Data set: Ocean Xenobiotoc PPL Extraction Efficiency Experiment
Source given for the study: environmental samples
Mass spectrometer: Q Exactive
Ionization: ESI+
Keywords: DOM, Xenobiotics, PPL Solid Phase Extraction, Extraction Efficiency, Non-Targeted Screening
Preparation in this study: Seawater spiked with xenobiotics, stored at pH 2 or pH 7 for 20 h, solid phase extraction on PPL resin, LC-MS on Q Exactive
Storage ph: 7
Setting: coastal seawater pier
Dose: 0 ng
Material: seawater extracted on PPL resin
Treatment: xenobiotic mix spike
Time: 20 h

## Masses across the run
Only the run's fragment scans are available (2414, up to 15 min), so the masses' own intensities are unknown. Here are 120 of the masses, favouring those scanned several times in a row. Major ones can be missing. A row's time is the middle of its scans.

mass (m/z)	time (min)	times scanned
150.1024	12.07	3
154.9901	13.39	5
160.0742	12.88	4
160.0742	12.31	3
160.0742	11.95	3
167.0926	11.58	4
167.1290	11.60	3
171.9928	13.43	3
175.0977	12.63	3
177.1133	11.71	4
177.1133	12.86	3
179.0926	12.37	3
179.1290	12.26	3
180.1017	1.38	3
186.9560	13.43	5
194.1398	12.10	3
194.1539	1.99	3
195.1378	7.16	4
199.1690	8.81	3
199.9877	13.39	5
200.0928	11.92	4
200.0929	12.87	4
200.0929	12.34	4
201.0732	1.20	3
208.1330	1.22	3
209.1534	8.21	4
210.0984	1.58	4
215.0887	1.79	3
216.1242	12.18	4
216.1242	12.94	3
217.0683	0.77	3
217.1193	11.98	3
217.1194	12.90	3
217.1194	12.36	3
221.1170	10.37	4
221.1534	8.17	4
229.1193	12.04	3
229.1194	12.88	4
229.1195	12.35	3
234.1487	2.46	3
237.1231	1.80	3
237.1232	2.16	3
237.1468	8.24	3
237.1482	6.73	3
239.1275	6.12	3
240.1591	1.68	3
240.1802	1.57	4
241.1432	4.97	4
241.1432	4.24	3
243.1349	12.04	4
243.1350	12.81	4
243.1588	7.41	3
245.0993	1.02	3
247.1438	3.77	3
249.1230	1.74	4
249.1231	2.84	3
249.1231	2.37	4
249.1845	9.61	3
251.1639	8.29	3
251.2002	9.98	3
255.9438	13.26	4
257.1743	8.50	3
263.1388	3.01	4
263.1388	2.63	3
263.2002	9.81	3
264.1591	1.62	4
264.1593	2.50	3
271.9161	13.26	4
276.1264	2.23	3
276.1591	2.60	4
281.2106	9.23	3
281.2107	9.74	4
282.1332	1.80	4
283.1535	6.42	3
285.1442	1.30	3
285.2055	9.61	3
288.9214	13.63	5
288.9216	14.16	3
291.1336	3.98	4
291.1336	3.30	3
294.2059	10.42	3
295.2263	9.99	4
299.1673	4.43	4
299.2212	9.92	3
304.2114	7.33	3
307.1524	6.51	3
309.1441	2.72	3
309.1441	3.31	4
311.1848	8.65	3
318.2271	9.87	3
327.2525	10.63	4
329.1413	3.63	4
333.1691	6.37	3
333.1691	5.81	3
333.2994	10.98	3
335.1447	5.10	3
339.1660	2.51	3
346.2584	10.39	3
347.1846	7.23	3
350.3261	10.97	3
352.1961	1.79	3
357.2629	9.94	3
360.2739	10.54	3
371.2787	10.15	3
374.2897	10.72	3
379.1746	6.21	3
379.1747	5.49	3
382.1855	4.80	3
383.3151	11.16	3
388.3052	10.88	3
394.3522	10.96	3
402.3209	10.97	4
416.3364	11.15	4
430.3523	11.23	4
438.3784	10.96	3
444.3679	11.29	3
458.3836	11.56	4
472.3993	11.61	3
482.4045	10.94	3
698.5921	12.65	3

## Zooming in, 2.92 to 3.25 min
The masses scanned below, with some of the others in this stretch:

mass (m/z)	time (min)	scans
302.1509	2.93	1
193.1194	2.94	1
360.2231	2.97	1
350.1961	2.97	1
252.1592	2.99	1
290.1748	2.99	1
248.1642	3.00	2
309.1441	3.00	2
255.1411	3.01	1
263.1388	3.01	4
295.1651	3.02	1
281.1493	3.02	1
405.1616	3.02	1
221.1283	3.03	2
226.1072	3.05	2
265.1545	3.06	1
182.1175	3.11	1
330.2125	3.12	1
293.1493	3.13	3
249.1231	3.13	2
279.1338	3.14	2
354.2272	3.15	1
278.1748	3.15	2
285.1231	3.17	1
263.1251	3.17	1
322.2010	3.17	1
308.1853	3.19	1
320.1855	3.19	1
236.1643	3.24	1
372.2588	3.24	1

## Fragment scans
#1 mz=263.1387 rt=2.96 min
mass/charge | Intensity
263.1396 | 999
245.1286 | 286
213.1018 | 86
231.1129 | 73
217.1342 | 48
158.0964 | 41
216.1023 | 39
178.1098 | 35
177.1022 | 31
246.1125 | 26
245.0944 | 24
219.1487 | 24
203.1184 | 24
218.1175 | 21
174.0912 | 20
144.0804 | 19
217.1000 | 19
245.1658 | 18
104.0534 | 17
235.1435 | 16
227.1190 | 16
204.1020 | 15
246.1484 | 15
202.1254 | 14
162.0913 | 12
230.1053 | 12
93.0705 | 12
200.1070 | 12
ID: The ion is C14H19N2O3+.
Peaks: m/z 263.1396 precursor; m/z 246.1125 C14H16NO3+ (NH3 lost); m/z 245.1286 C14H17N2O2+ (H2O lost); m/z 231.1129 C13H15N2O2+ (CH4O lost); m/z 227.1190 C14H15N2O+ (2 H2O lost); m/z 218.1175 C13H16NO2+ (CH3NO lost); m/z 217.1342 C13H17N2O+ (CH2O2 lost); m/z 216.1023 C13H14NO2+ (CH5NO lost); m/z 213.1018 C13H13N2O+; m/z 204.1020 C12H14NO2+ (C2H5NO lost); m/z 203.1184 C12H15N2O+ (C2H4O2 lost); m/z 200.1070 C13H14NO+ (CH5NO2 lost); m/z 178.1098 C10H14N2O+•; m/z 177.1022 C10H13N2O+ (C4H6O2 lost); m/z 174.0912 C11H12NO+ (C3H7NO2 lost); m/z 162.0913 C10H12NO+; m/z 158.0964 C11H12N+; m/z 144.0804 C10H10N+; m/z 93.0705 C7H9+

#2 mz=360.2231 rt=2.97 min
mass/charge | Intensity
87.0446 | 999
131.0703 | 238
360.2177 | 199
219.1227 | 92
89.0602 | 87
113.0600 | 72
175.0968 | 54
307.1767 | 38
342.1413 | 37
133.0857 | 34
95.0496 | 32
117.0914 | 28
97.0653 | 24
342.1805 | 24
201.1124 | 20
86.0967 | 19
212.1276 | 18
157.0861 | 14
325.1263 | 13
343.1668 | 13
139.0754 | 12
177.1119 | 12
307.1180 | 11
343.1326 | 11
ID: By mass alone: 131.0703 C6H11O3+, 113.0600 C6H9O2+, 89.0602 C4H9O2+, 87.0446 C4H7O2+. No confident formula. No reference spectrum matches.

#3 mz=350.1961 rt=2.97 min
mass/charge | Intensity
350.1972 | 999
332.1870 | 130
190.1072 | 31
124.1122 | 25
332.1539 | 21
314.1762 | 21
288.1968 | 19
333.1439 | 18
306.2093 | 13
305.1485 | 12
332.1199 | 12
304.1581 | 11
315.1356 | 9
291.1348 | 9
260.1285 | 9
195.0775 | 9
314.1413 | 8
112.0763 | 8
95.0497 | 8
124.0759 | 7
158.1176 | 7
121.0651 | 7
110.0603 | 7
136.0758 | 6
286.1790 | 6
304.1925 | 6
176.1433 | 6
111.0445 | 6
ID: Best ion formula, uncertain: C19H28NO5+. This scan alone may not settle the call.
Peaks: m/z 350.1972 precursor; m/z 332.1870 C19H26NO4+ (H2O lost); m/z 314.1762 C19H24NO3+ (2 H2O lost); m/z 288.1968 C18H26NO2+ (CH2O3 lost); m/z 260.1285 C15H18NO3+ (C4H10O2 lost); m/z 190.1072 C8H16NO4+; m/z 176.1433 C12H18N+; m/z 158.1176 C8H16NO2+; m/z 136.0758 C8H10NO+; m/z 124.1122 C8H14N+; m/z 124.0759 C7H10NO+; m/z 121.0651 C8H9O+; m/z 112.0763 C6H10NO+; m/z 111.0445 C6H7O2+; m/z 110.0603 C6H8NO+; m/z 95.0497 C6H7O+

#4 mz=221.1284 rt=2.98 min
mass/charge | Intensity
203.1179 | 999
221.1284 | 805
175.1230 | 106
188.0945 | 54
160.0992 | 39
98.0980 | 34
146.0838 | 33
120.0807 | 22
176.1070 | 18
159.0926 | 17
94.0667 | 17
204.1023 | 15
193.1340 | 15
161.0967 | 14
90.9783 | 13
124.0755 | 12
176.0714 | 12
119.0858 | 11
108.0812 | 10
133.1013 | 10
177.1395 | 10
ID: C12H17N2O2+; most likely C12H16N2O2 as [M+H]+. No structure assigned.
Peaks: m/z 221.1284 precursor; m/z 203.1179 C12H15N2O+ (H2O lost); m/z 175.1230 C11H15N2+ (CH2O2 lost)

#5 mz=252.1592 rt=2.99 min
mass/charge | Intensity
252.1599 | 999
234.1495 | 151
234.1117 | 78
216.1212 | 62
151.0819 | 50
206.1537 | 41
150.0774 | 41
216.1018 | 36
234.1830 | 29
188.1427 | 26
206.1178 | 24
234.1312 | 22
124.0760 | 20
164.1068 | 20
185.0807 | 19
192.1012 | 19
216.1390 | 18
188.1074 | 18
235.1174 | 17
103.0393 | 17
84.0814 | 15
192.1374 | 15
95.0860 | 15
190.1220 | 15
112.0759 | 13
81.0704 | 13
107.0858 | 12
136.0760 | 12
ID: C14H22NO3+; most likely C14H21NO3 as [M+H]+. No structure assigned.

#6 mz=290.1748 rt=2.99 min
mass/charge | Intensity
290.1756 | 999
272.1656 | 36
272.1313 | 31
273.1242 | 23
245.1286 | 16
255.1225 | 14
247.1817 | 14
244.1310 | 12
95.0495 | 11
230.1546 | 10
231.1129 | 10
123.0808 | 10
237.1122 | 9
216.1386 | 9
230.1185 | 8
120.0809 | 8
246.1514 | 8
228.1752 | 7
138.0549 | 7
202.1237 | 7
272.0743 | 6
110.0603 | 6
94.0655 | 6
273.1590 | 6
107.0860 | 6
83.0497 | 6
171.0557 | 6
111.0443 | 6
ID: Best ion formula, uncertain: C17H24NO3+.
Peaks: m/z 290.1756 precursor; m/z 272.1656 C17H22NO2+ (H2O lost); m/z 230.1546 C15H20NO+ (C2H4O2 lost); m/z 230.1185 C14H16NO2+ (C3H8O lost); m/z 228.1752 C16H22N+ (CH2O3 lost); m/z 216.1386 C14H18NO+ (C3H6O2 lost); m/z 202.1237 C13H16NO+ (C4H8O2 lost); m/z 138.0549 C7H8NO2+; m/z 120.0809 C8H10N+; m/z 111.0443 C6H7O2+; m/z 110.0603 C6H8NO+; m/z 107.0860 C8H11+; m/z 95.0495 C6H7O+; m/z 94.0655 C6H8N+; m/z 83.0497 C5H7O+

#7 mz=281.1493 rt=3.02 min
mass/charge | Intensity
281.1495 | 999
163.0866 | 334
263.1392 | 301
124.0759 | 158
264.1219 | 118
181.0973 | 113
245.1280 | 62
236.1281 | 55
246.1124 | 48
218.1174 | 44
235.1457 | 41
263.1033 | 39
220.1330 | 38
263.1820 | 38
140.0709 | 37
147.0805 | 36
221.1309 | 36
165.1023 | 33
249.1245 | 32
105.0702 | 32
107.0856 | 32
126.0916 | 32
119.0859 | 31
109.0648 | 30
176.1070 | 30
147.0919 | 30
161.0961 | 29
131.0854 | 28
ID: The ion is C14H21N2O4+.
Peaks: m/z 281.1495 precursor; m/z 263.1392 C14H19N2O3+ (H2O lost); m/z 249.1245 C13H17N2O3+ (CH4O lost); m/z 246.1124 C14H16NO3+ (H2O + NH3 lost); m/z 236.1281 C13H18NO3+ (CH3NO lost); m/z 235.1457 C13H19N2O2+ (CH2O2 lost); m/z 220.1330 C13H18NO2+ (CH3NO2 lost); m/z 218.1174 C13H16NO2+ (CH5NO2 lost); m/z 181.0973 C9H13N2O2+; m/z 176.1070 C11H14NO+; m/z 165.1023 C9H13N2O+; m/z 163.0866 C9H11N2O+; m/z 161.0961 C11H13O+; m/z 147.0919 C9H11N2+; m/z 147.0805 C10H11O+; m/z 140.0709 C7H10NO2+; m/z 131.0854 C10H11+; m/z 126.0916 C7H12NO+; m/z 124.0759 C7H10NO+; m/z 119.0859 C9H11+; m/z 109.0648 C7H9O+; m/z 107.0856 C8H11+; m/z 105.0702 C8H9+

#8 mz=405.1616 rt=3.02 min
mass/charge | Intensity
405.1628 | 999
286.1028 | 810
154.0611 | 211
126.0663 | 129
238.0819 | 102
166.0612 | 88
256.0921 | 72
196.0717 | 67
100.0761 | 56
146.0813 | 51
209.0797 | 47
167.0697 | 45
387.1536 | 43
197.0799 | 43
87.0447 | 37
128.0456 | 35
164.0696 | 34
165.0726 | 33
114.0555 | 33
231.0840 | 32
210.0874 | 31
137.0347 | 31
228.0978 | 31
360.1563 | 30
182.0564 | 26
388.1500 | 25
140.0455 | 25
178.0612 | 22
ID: By mass alone: 154.0611 C6H8N3O2+, 146.0813 C6H12NO3+, 126.0663 C5H8N3O+, 100.0761 C5H10NO+. No confident formula. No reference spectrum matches.

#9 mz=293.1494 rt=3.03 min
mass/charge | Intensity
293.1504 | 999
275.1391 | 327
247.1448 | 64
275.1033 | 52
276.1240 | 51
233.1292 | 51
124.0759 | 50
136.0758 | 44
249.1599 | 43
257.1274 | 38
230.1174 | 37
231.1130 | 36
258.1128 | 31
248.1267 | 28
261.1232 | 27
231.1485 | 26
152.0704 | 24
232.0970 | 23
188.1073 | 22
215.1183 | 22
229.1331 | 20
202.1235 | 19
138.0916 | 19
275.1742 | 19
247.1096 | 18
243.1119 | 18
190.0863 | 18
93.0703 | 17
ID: The ion is C15H21N2O4+.
Peaks: m/z 293.1504 precursor; m/z 276.1240 C15H18NO4+ (NH3 lost); m/z 275.1391 C15H19N2O3+ (H2O lost); m/z 261.1232 C14H17N2O3+ (CH4O lost); m/z 258.1128 C15H16NO3+ (H2O + NH3 lost); m/z 249.1599 C14H21N2O2+ (CO2 lost); m/z 247.1448 C14H19N2O2+ (CH2O2 lost); m/z 233.1292 C13H17N2O2+ (C2H4O2 lost); m/z 232.0970 C13H14NO3+ (C2H7NO lost); m/z 231.1130 C13H15N2O2+ (C2H6O2 lost); m/z 230.1174 C14H16NO2+ (CH5NO2 lost); m/z 229.1331 C14H17N2O+ (CH2O2 + H2O lost); m/z 215.1183 C13H15N2O+ (C2H6O3 lost); m/z 202.1235 C13H16NO+ (C2H5NO3 lost); m/z 190.0863 C11H12NO2+; m/z 188.1073 C12H14NO+; m/z 152.0704 C8H10NO2+; m/z 138.0916 C8H12NO+; m/z 136.0758 C8H10NO+; m/z 124.0759 C7H10NO+; m/z 93.0703 C7H9+

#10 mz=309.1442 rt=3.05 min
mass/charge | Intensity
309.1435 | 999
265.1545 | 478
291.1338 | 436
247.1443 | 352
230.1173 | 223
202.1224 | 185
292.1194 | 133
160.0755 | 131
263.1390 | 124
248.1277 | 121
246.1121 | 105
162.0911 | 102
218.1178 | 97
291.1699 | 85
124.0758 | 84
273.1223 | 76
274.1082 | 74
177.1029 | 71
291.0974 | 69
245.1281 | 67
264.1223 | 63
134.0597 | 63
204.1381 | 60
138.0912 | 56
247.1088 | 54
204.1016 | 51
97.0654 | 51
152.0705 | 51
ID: The ion is C15H21N2O5+.
Peaks: m/z 309.1435 precursor; m/z 292.1194 C15H18NO5+ (NH3 lost); m/z 291.1338 C15H19N2O4+ (H2O lost); m/z 274.1082 C15H16NO4+ (H2O + NH3 lost); m/z 265.1545 C14H21N2O3+ (CO2 lost); m/z 263.1390 C14H19N2O3+ (CH2O2 lost); m/z 247.1443 C14H19N2O2+ (CH2O3 lost); m/z 247.1088 C13H15N2O3+ (C2H6O2 lost); m/z 246.1121 C14H16NO3+ (CH5NO2 lost); m/z 245.1281 C14H17N2O2+ (CH2O2 + H2O lost); m/z 230.1173 C14H16NO2+ (CH5NO3 lost); m/z 218.1178 C13H16NO2+ (C2H5NO3 lost); m/z 204.1381 C13H18NO+; m/z 204.1016 C12H14NO2+; m/z 202.1224 C13H16NO+; m/z 177.1029 C10H13N2O+; m/z 162.0911 C10H12NO+; m/z 160.0755 C10H10NO+; m/z 152.0705 C8H10NO2+; m/z 138.0912 C8H12NO+; m/z 134.0597 C8H8NO+; m/z 124.0758 C7H10NO+; m/z 97.0654 C6H9O+

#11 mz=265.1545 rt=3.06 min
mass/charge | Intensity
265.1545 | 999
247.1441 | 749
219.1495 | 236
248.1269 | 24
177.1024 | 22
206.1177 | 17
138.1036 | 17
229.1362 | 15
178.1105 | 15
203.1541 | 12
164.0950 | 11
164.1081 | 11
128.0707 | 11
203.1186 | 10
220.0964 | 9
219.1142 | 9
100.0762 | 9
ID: The ion is C14H21N2O3+.
Peaks: m/z 265.1545 precursor; m/z 247.1441 C14H19N2O2+ (H2O lost); m/z 219.1495 C13H19N2O+ (CH2O2 lost)

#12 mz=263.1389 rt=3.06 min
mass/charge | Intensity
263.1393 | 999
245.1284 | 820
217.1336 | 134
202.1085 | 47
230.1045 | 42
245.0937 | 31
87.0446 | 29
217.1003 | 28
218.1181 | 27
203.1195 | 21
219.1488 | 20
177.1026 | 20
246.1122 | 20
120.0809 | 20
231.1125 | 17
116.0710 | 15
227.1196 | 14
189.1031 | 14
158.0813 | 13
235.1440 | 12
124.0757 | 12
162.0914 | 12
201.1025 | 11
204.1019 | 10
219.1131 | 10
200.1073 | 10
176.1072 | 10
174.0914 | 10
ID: The ion is C14H19N2O3+.
Peaks: m/z 263.1393 precursor; m/z 245.1284 C14H17N2O2+ (H2O lost); m/z 217.1336 C13H17N2O+ (CH2O2 lost)

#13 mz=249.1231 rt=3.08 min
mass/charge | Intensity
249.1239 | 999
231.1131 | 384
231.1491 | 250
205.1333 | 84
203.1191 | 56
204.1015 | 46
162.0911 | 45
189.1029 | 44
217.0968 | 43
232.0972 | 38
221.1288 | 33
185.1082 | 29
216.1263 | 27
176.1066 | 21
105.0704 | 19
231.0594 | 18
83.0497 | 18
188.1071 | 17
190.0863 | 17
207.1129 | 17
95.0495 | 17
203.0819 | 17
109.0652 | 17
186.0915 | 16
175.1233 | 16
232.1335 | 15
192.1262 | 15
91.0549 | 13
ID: The ion is C13H17N2O3+.
Peaks: m/z 249.1239 precursor; m/z 232.0972 C13H14NO3+ (NH3 lost); m/z 231.1131 C13H15N2O2+ (H2O lost); m/z 221.1288 C12H17N2O2+ (CO lost); m/z 217.0968 C12H13N2O2+ (CH4O lost); m/z 207.1129 C11H15N2O2+ (C2H2O lost); m/z 205.1333 C12H17N2O+ (CO2 lost); m/z 204.1015 C12H14NO2+ (CH3NO lost); m/z 203.1191 C12H15N2O+ (CH2O2 lost); m/z 203.0819 C11H11N2O2+ (C2H6O lost); m/z 190.0863 C11H12NO2+ (C2H5NO lost); m/z 189.1029 C11H13N2O+ (C2H4O2 lost); m/z 188.1071 C12H14NO+ (CH3NO2 lost); m/z 186.0915 C12H12NO+ (CH5NO2 lost); m/z 185.1082 C12H13N2+ (CH2O2 + H2O lost); m/z 176.1066 C11H14NO+ (C2H3NO2 lost); m/z 175.1233 C11H15N2+ (C2H2O3 lost); m/z 162.0911 C10H12NO+ (C3H5NO2 lost); m/z 109.0652 C7H9O+; m/z 105.0704 C8H9+; m/z 95.0495 C6H7O+; m/z 83.0497 C5H7O+

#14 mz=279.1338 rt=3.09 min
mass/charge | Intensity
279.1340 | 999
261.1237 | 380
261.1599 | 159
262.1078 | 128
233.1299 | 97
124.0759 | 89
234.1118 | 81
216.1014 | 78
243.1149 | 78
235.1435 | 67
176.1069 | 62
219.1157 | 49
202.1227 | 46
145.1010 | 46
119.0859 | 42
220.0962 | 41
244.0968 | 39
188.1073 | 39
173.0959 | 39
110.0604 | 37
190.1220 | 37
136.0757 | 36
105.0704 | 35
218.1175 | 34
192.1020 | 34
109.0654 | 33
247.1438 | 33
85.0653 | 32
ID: The ion is C14H19N2O4+.
Peaks: m/z 279.1340 precursor; m/z 262.1078 C14H16NO4+ (NH3 lost); m/z 261.1237 C14H17N2O3+ (H2O lost); m/z 244.0968 C14H14NO3+ (H2O + NH3 lost); m/z 233.1299 C13H17N2O2+ (CH2O2 lost); m/z 218.1175 C13H16NO2+ (CH3NO2 lost); m/z 216.1014 C13H14NO2+ (CH5NO2 lost); m/z 202.1227 C13H16NO+ (CH3NO3 lost); m/z 192.1020 C11H14NO2+ (C3H5NO2 lost); m/z 188.1073 C12H14NO+ (C2H5NO3 lost); m/z 176.1069 C11H14NO+; m/z 173.0959 C12H13O+; m/z 145.1010 C11H13+; m/z 136.0757 C8H10NO+; m/z 124.0759 C7H10NO+; m/z 119.0859 C9H11+; m/z 110.0604 C6H8NO+; m/z 109.0654 C7H9O+; m/z 105.0704 C8H9+; m/z 85.0653 C5H9O+

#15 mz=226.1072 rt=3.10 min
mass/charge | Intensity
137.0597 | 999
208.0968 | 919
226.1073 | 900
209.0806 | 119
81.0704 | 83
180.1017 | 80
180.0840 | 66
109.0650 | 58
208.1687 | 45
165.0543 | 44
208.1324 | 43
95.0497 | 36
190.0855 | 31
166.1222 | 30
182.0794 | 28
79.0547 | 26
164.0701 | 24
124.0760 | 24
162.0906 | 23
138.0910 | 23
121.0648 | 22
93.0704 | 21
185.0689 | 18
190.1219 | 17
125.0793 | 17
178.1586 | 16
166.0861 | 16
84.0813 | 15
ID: C11H16NO4+; most likely C11H15NO4 as [M+H]+. No structure assigned.
Peaks: m/z 226.1073 precursor; m/z 209.0806 C11H13O4+ (NH3 lost); m/z 208.0968 C11H14NO3+ (H2O lost); m/z 180.1017 C10H14NO2+ (CH2O2 lost); m/z 165.0543 C9H9O3+ (C2H7NO lost); m/z 137.0597 C8H9O2+ (C3H7NO2 lost); m/z 109.0650 C7H9O+; m/z 81.0704 C6H9+

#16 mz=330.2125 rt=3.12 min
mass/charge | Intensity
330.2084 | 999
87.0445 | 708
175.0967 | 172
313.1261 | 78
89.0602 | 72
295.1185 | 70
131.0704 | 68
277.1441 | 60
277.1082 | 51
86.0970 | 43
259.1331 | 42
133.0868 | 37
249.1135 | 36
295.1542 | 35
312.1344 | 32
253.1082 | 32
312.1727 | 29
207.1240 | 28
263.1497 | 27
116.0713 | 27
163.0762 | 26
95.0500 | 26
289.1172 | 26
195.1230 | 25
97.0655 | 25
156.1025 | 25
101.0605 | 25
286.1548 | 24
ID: By mass alone: 89.0602 C4H9O2+, 87.0445 C4H7O2+, 86.0970 C5H12N+. No confident formula. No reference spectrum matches.

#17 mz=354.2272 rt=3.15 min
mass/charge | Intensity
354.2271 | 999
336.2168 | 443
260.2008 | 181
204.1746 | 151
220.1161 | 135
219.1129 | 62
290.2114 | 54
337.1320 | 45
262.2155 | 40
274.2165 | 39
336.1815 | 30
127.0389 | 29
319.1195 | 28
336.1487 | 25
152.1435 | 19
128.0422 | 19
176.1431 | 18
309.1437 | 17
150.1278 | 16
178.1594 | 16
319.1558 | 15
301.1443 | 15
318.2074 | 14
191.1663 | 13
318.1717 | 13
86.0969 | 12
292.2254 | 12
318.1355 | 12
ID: C19H32NO5+; most likely C19H31NO5 as [M+H]+. No structure assigned.
Peaks: m/z 354.2271 precursor; m/z 336.2168 C19H30NO4+ (H2O lost); m/z 290.2114 C18H28NO2+ (CH2O2 + H2O lost); m/z 274.2165 C18H28NO+ (CH4O4 lost); m/z 260.2008 C17H26NO+ (C2H6O4 lost); m/z 204.1746 C14H22N+; m/z 176.1431 C12H18N+; m/z 152.1435 C10H18N+; m/z 127.0389 C6H7O3+

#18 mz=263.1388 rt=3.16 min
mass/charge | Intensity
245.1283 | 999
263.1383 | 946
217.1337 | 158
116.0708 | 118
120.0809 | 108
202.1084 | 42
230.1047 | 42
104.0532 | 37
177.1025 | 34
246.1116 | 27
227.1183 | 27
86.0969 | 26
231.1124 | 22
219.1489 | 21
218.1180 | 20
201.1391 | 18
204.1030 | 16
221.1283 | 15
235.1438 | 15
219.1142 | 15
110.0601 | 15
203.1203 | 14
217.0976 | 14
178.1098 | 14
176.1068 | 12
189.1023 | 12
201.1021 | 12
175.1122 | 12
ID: The ion is C14H19N2O3+.
Peaks: m/z 263.1383 precursor; m/z 245.1283 C14H17N2O2+ (H2O lost); m/z 217.1337 C13H17N2O+ (CH2O2 lost); m/z 120.0809 C8H10N+; m/z 116.0708 C5H10NO2+

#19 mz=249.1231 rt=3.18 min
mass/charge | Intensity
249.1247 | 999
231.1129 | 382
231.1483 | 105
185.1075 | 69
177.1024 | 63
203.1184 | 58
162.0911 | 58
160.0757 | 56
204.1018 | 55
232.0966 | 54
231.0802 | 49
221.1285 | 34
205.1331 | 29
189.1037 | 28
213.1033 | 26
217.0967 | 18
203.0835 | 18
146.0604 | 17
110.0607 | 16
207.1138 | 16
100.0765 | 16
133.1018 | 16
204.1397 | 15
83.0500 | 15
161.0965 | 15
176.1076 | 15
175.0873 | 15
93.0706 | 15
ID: The ion is C13H17N2O3+.
Peaks: m/z 249.1247 precursor; m/z 232.0966 C13H14NO3+ (NH3 lost); m/z 231.1129 C13H15N2O2+ (H2O lost); m/z 221.1285 C12H17N2O2+ (CO lost); m/z 217.0967 C12H13N2O2+ (CH4O lost); m/z 213.1033 C13H13N2O+ (2 H2O lost); m/z 207.1138 C11H15N2O2+ (C2H2O lost); m/z 205.1331 C12H17N2O+ (CO2 lost); m/z 204.1018 C12H14NO2+ (CH3NO lost); m/z 203.1184 C12H15N2O+ (CH2O2 lost); m/z 189.1037 C11H13N2O+ (C2H4O2 lost); m/z 185.1075 C12H13N2+ (CH2O2 + H2O lost); m/z 177.1024 C10H13N2O+ (C3H4O2 lost); m/z 162.0911 C10H12NO+ (C3H5NO2 lost); m/z 160.0757 C10H10NO+ (C3H7NO2 lost); m/z 146.0604 C9H8NO+; m/z 110.0607 C6H8NO+; m/z 100.0765 C5H10NO+

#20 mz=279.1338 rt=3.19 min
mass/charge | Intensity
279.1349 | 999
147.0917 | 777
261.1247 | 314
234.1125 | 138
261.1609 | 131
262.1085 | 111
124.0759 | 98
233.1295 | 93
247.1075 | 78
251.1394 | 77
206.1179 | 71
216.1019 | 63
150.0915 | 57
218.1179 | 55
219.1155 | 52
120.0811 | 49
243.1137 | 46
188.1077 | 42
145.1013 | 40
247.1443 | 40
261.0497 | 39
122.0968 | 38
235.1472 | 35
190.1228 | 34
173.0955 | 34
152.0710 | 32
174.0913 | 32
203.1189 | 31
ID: The ion is C14H19N2O4+.
Peaks: m/z 279.1349 precursor; m/z 262.1085 C14H16NO4+ (NH3 lost); m/z 261.1247 C14H17N2O3+ (H2O lost); m/z 251.1394 C13H19N2O3+ (CO lost); m/z 247.1075 C13H15N2O3+ (CH4O lost); m/z 243.1137 C14H15N2O2+ (2 H2O lost); m/z 234.1125 C13H16NO3+ (CH3NO lost); m/z 233.1295 C13H17N2O2+ (CH2O2 lost); m/z 218.1179 C13H16NO2+ (CH3NO2 lost); m/z 216.1019 C13H14NO2+ (CH5NO2 lost); m/z 206.1179 C12H16NO2+ (C2H3NO2 lost); m/z 190.1228 C12H16NO+ (C2H3NO3 lost); m/z 188.1077 C12H14NO+ (C2H5NO3 lost); m/z 174.0913 C11H12NO+; m/z 173.0955 C12H13O+; m/z 152.0710 C8H10NO2+; m/z 150.0915 C9H12NO+; m/z 147.0917 C9H11N2+; m/z 145.1013 C11H13+; m/z 124.0759 C7H10NO+; m/z 122.0968 C8H12N+; m/z 120.0811 C8H10N+

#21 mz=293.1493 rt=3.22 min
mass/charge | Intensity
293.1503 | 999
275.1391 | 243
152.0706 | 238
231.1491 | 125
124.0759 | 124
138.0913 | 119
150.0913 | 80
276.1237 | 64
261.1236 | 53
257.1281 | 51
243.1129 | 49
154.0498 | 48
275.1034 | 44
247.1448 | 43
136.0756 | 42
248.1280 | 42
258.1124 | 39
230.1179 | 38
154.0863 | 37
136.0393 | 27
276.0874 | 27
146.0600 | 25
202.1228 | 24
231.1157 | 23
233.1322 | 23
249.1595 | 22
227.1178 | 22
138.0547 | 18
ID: The ion is C15H21N2O4+.
Ranked candidates for C15H20N2O4 [M+H]+: Epiderstatin, CC1CC(C)C(O)=NC1=CC(=O)CC1CC(=O)N=C(O)C1 (11%); Bripiodionen, CC(C)C1OC(=C2C(=O)C(CC(N)=O)N=C2O)C=CC1C (6%); something else (83%)
Peaks: m/z 293.1503 precursor; m/z 276.1237 C15H18NO4+ (NH3 lost); m/z 275.1391 C15H19N2O3+ (H2O lost); m/z 261.1236 C14H17N2O3+ (CH4O lost); m/z 258.1124 C15H16NO3+ (H2O + NH3 lost); m/z 257.1281 C15H17N2O2+ (2 H2O lost); m/z 249.1595 C14H21N2O2+ (CO2 lost); m/z 248.1280 C14H18NO3+ (CH3NO lost); m/z 247.1448 C14H19N2O2+ (CH2O2 lost); m/z 243.1129 C14H15N2O2+; m/z 231.1491 C14H19N2O+ (CH2O3 lost); m/z 230.1179 C14H16NO2+ (CH5NO2 lost); m/z 227.1178 C14H15N2O+; m/z 202.1228 C13H16NO+ (C2H5NO3 lost); m/z 154.0863 C8H12NO2+; m/z 154.0498 C7H8NO3+; m/z 152.0706 C8H10NO2+; m/z 150.0913 C9H12NO+; m/z 146.0600 C9H8NO+; m/z 138.0913 C8H12NO+; m/z 138.0547 C7H8NO2+; m/z 136.0756 C8H10NO+; m/z 136.0393 C7H6NO2+; m/z 124.0759 C7H10NO+

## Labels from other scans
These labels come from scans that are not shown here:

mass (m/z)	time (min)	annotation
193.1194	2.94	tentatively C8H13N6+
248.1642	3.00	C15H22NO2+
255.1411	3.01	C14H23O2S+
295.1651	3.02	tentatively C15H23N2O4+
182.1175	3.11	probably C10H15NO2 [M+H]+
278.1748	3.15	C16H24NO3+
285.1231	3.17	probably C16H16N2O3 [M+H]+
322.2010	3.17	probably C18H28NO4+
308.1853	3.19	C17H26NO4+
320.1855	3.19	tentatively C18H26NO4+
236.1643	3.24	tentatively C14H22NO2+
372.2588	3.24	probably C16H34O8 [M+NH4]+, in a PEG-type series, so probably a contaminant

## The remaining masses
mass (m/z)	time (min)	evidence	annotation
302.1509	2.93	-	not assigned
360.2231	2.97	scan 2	not assigned
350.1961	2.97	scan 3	tentatively C19H28NO5+
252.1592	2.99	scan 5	probably C14H21NO3 [M+H]+
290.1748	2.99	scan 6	tentatively C17H24NO3+
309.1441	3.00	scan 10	C15H21N2O5+
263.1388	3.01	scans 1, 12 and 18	C14H19N2O3+
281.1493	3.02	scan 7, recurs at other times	C14H21N2O4+ (perhaps background, or a peak's tail)
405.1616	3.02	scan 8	not assigned
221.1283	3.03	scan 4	probably C12H16N2O2 [M+H]+
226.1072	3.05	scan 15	probably C11H15NO4 [M+H]+
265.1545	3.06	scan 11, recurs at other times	C14H21N2O3+ (perhaps background, or a peak's tail)
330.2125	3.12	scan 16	not assigned
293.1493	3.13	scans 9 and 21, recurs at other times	C15H21N2O4+ (perhaps background, or a peak's tail)
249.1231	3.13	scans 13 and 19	C13H17N2O3+
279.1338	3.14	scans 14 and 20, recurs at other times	C14H19N2O4+ (perhaps background, or a peak's tail)
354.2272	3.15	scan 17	probably C19H31NO5 [M+H]+
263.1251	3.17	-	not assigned